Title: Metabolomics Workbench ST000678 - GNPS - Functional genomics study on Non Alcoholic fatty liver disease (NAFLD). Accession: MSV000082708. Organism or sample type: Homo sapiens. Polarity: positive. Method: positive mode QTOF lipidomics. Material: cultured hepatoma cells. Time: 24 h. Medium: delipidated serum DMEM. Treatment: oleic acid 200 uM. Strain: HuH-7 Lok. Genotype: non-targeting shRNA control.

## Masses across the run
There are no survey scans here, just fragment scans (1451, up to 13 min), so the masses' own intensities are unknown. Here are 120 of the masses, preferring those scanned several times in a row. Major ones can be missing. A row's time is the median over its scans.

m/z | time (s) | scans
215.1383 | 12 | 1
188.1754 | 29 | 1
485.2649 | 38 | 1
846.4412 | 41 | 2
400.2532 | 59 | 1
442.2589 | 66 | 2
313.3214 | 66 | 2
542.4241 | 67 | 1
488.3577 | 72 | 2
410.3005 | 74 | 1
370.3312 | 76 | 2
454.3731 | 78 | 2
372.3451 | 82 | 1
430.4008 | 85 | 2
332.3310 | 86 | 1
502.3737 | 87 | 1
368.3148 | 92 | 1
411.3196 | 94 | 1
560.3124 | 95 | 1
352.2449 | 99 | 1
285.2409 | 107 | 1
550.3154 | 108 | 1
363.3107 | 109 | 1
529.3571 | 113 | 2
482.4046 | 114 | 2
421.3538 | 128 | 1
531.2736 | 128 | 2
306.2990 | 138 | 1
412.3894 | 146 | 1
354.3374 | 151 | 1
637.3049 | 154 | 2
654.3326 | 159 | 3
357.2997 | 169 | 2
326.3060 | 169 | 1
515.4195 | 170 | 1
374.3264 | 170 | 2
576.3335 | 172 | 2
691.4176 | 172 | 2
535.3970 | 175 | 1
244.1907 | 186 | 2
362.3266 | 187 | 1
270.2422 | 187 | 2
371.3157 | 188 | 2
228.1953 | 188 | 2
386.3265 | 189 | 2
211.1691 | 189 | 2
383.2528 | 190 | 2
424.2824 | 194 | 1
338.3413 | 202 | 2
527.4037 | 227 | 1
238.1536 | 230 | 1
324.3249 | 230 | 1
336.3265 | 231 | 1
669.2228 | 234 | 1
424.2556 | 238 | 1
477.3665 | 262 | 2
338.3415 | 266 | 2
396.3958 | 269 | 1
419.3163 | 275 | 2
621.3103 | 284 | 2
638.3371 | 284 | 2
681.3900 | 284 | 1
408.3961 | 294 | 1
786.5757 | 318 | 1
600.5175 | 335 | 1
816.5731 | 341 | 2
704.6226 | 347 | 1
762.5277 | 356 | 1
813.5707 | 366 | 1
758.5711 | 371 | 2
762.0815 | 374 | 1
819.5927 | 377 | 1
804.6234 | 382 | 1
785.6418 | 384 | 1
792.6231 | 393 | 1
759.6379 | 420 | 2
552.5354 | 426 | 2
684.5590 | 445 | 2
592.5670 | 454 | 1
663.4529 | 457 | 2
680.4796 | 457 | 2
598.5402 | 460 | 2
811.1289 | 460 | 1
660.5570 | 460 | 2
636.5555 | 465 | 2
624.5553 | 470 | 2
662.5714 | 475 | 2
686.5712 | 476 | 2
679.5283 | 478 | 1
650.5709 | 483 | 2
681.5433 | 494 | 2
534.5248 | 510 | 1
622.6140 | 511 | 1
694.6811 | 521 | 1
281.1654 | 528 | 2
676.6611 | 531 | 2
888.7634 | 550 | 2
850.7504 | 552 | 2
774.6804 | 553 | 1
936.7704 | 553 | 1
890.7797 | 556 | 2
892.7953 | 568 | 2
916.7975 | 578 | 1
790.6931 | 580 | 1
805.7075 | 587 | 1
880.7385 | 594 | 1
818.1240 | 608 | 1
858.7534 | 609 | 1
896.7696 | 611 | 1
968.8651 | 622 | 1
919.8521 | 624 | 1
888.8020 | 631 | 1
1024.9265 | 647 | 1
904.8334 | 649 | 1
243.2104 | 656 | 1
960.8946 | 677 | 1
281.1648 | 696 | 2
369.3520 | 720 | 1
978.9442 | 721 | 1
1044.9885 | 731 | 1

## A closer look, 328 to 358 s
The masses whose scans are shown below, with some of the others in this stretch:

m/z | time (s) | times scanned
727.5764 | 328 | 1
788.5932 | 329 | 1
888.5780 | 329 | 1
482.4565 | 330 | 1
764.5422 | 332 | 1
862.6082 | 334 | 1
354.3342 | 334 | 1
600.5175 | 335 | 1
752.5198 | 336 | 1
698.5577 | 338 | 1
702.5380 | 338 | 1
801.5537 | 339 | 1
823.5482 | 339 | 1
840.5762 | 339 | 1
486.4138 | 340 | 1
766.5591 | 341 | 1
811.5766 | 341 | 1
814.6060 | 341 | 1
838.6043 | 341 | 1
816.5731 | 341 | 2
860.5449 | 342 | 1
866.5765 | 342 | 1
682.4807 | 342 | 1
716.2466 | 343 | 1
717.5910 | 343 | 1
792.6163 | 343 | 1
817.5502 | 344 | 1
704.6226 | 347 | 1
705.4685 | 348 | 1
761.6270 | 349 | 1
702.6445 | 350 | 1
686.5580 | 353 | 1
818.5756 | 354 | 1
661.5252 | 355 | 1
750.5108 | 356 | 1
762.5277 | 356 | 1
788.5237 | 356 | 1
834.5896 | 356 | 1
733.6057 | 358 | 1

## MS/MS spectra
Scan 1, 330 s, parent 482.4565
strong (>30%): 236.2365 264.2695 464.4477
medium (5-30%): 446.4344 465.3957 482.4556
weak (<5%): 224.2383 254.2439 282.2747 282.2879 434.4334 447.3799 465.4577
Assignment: Likely formula C30H59NO3 ([M+H]+, ion C30H60NO3+). Confidence 0.97.
Fragment ions:
- 482.4556 C30H60NO3+ precursor
- 464.4477 C30H58NO2+ (H2O lost)
- 446.4344 C30H56NO+ (2 H2O lost)
- 264.2695 C18H34N+
- 236.2365 C16H30N+

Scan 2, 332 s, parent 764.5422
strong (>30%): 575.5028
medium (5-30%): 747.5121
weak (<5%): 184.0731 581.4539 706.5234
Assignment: Lipid: PG 34:2 (C40H75O10P, [M+NH4]+). Sum composition; the individual chains are not resolved.
Fragment ions:
- 747.5121 C40H76O10P+ (NH3 lost)
- 575.5028 C37H67O4+

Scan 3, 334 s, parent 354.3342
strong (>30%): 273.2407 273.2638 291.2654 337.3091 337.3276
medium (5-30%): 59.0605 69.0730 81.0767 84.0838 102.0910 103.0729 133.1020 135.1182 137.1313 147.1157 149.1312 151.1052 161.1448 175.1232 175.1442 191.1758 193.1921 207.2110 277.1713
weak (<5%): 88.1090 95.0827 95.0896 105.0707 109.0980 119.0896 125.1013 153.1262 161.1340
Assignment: By mass alone: 133.1020 C10H13+, 59.0605 C2H7N2+. Formula: undetermined. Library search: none.

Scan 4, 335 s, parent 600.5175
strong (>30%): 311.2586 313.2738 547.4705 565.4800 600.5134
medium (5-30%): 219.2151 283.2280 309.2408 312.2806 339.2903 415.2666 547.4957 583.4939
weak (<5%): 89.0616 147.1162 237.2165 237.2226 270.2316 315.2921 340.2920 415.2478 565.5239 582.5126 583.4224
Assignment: Losses from the precursor: H2O + NH3 to 565.4800. Ranked ion formulas (unconfirmed): C35H70NO6+, score 0.82. Top candidate: [M+NH4]+ of C35H66O6. Under C35H70NO6+: peaks explained: 583.4939 C35H67O6+, 582.5126 C35H68NO5+, 565.4800 C35H65O5+, 547.4705 C35H63O4+, 339.2903 C21H39O3+, 313.2738 C19H37O3+, 311.2586 C19H35O3+, 309.2408 C19H33O3+, 283.2280 C17H31O3+. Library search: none.

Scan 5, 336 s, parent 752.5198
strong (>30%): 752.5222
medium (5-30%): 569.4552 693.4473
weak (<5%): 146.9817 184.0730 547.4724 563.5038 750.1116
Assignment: Likely formula C40H76NO8P ([M+Na]+, ion C40H76NNaO8P+). Confidence 0.98.
Fragment ions:
- 752.5222 C40H76NNaO8P+ precursor
- 693.4473 C37H67NaO8P+ (C3H9N lost)
- 146.9817 C2H5NaO4P+

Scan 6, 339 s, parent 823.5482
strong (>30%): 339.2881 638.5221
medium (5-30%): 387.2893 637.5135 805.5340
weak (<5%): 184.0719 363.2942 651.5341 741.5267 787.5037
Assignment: Ion formula C46H80O10P+; adduct and structure open.

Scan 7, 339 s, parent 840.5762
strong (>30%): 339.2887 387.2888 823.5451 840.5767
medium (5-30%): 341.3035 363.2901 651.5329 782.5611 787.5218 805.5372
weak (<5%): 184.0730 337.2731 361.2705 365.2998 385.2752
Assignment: Likely formula C46H79O10P ([M+NH4]+, ion C46H83NO10P+). Confidence 0.99.
Fragment ions:
- 840.5767 C46H83NO10P+ precursor
- 823.5451 C46H80O10P+ (NH3 lost)
- 805.5372 C46H78O9P+ (H2O + NH3 lost)
- 787.5218 C46H76O8P+ (2 H2O + NH3 lost)
- 387.2888 C25H39O3+
- 385.2752 C25H37O3+
- 363.2901 C23H39O3+
- 341.3035 C21H41O3+
- 339.2887 C21H39O3+

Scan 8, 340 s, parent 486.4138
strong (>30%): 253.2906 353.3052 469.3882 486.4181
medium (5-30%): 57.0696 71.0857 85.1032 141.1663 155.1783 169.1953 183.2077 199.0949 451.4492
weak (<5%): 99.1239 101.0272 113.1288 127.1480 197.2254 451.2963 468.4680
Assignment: Likely formula C28H52O5 ([M+NH4]+, ion C28H56NO5+). Confidence 0.97.
Fragment ions:
- 486.4181 C28H56NO5+ precursor
- 469.3882 C28H53O5+ (NH3 lost)
- 353.3052 C22H41O3+
- 199.0949 C10H15O4+
- 169.1953 C12H25+
- 155.1783 C11H23+
- 71.0857 C5H11+
- 57.0696 C4H9+

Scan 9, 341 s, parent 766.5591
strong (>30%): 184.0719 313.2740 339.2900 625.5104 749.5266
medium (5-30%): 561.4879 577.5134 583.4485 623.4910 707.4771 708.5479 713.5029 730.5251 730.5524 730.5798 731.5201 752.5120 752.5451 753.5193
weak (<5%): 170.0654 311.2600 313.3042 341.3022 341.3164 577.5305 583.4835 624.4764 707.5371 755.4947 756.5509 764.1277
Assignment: Ion formula C40H81NO10P+; adduct and structure open. Confidence 0.90.
Fragment ions:
- 752.5451 C39H79NO10P+ (CH2 lost)
- 731.5201 C40H76O9P+ (H2O + NH3 lost)
- 623.4910 C37H67O7+
- 583.4835 C35H68O4P+
- 339.2900 C21H39O3+
- 313.2740 C19H37O3+
- 184.0719 C5H15NO4P+

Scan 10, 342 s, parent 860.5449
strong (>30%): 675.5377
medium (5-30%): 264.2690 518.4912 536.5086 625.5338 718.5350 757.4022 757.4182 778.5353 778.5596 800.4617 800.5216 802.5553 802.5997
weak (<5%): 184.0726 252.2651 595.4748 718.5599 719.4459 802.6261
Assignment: Level 3: PS 42:8 | C48H78NO10P | [M+H]+. Only the total of carbons and double bonds is known.
Fragment ions:
- 800.5216 C46H75NO8P+ (C2H4O2 lost)
- 800.4617 C45H69O10P+•
- 778.5596 C48H76NO7+ (H3O3P lost)
- 778.5353 C44H77NO8P+ (C4H2O2 lost)
- 518.4912 C34H64NO2+
- 264.2690 C18H34N+

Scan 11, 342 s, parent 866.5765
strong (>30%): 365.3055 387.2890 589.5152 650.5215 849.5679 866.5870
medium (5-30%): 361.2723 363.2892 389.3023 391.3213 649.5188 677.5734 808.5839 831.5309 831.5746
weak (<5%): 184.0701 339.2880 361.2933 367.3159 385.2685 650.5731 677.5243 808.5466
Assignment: Best ion formula, uncertain: C44H85NO13P+. Confidence 0.67.
Fragment ions:
- 849.5679 C44H84NO12P+•
- 677.5734 C42H77O6+
- 650.5215 C35H72NO9+
- 589.5152 C38H69O4+
- 391.3213 C25H43O3+
- 389.3023 C25H41O3+
- 387.2890 C25H39O3+
- 365.3055 C23H41O3+
- 363.2892 C23H39O3+
- 361.2723 C23H37O3+

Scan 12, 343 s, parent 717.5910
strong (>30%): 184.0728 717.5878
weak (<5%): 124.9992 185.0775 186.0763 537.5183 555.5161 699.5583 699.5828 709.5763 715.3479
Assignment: SM 35:1;O2, C40H81N2O6P, [M+H]+; sphingomyelin by its class-specific fragments.
Fragment ions:
- 717.5878 C40H82N2O6P+ precursor
- 699.5828 C40H80N2O5P+ (H2O lost)
- 184.0728 C5H15NO4P+

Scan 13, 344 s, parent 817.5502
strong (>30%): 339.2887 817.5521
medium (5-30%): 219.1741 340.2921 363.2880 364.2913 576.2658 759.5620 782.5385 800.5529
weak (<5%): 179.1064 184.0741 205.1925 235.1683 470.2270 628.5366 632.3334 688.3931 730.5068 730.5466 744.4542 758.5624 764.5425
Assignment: Best ion formula, uncertain: C48H73N4O7+. This scan alone may not settle the call. Confidence 0.76.
Fragment ions:
- 817.5521 C48H73N4O7+ precursor
- 782.5385 C48H70N4O5+•
- 744.4542 C44H62N3O7+ (C4H11N lost)
- 730.5466 C46H72N3O4+ (C2HNO3 lost)
- 688.3931 C40H54N3O7+
- 632.3334 C36H46N3O7+
- 576.2658 C32H38N3O7+
- 363.2880 C23H39O3+
- 339.2887 C21H39O3+
- 219.1741 C15H23O+
- 179.1064 C11H15O2+
Candidates for C48H69N3O7 [M+NH4]+, with the chance of each:
- CC(C)(C)c1cc(Cn2c(=O)n(Cc3cc(C(C)(C)C)c(O)c(C(C)(C)C)c3)c(=O)n(Cc3cc(C(C)(C)C)c(O)c(C(C)(C)CO)c3)c2=O)cc(C(C)(C)C)c1O (in silico), p=6%
- CC(C)(C)c1cc(Cn2c(=O)n(Cc3cc(C(C)(C)C)c(O)c(C(C)(C)C)c3)c(=O)n(Cc3cc(C(C)(C)C)c(O)c(C(C)(C)C)c3O)c2=O)cc(C(C)(C)C)c1O (in silico), p=5%
- something else, p=89%

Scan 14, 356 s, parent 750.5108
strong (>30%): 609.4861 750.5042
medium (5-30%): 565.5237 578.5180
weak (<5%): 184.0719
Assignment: [M+H]+ of PE 37:6, C42H72NO8P (rule-based lipid annotation).
Fragment ions:
- 750.5042 C42H73NO8P+ precursor
- 609.4861 C40H65O4+
- 565.5237 C39H67NO+•

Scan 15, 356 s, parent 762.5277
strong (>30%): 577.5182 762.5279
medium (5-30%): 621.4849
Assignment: Ion formula C40H77NO10P+; adduct and structure open. Confidence 1.00.
Fragment ions:
- 762.5279 C40H77NO10P+ precursor
- 621.4849 C34H70O7P+
- 577.5182 C37H69O4+

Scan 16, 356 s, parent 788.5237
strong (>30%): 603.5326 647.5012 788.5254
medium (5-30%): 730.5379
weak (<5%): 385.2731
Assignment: Lipid: PE 40:8 (C45H74NO8P, [M+H]+). Only the total of carbons and double bonds is known.
Fragment ions:
- 788.5254 C45H75NO8P+ precursor
- 603.5326 C39H71O4+

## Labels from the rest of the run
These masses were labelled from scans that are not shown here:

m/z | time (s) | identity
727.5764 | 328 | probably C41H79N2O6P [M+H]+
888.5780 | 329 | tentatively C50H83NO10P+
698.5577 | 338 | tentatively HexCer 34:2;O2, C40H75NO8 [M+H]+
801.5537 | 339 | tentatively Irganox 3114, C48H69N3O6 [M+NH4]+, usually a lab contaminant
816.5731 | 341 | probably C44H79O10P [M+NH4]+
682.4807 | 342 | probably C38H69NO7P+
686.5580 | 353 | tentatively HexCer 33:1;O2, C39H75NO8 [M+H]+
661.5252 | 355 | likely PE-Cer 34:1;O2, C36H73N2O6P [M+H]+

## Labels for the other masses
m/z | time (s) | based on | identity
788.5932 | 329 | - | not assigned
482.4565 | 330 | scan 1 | probably C30H59NO3 [M+H]+
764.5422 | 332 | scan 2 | PG 34:2 or its isomer BMP, C40H75O10P [M+NH4]+
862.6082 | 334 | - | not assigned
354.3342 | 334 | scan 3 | not assigned
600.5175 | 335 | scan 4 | not assigned
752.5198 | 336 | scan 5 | probably C40H76NO8P [M+Na]+
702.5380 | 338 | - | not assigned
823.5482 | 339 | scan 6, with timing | probably [M+H]+ of the molecule that gives 840.5762 (C46H79O10P)
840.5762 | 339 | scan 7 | probably C46H79O10P [M+NH4]+
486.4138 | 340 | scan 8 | probably C28H52O5 [M+NH4]+
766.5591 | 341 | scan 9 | C40H81NO10P+
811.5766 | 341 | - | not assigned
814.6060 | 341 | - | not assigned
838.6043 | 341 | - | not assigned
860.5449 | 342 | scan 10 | PS 42:8, C48H78NO10P [M+H]+
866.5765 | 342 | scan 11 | tentatively C44H85NO13P+
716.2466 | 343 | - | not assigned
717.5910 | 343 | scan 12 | SM 35:1;O2, C40H81N2O6P [M+H]+
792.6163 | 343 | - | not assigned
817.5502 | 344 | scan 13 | tentatively C48H73N4O7+
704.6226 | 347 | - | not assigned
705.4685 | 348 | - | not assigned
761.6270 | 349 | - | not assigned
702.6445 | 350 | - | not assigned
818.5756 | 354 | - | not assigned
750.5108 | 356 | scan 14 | PE 37:6, C42H72NO8P [M+H]+
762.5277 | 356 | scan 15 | C40H77NO10P+
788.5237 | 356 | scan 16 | PE 40:8, C45H74NO8P [M+H]+
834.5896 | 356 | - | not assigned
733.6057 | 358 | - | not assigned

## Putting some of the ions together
- At 339 s, 2 masses probably come from one molecule, C46H79O10P: 840.5762 [M+NH4]+ and 823.5482 [M+H]+.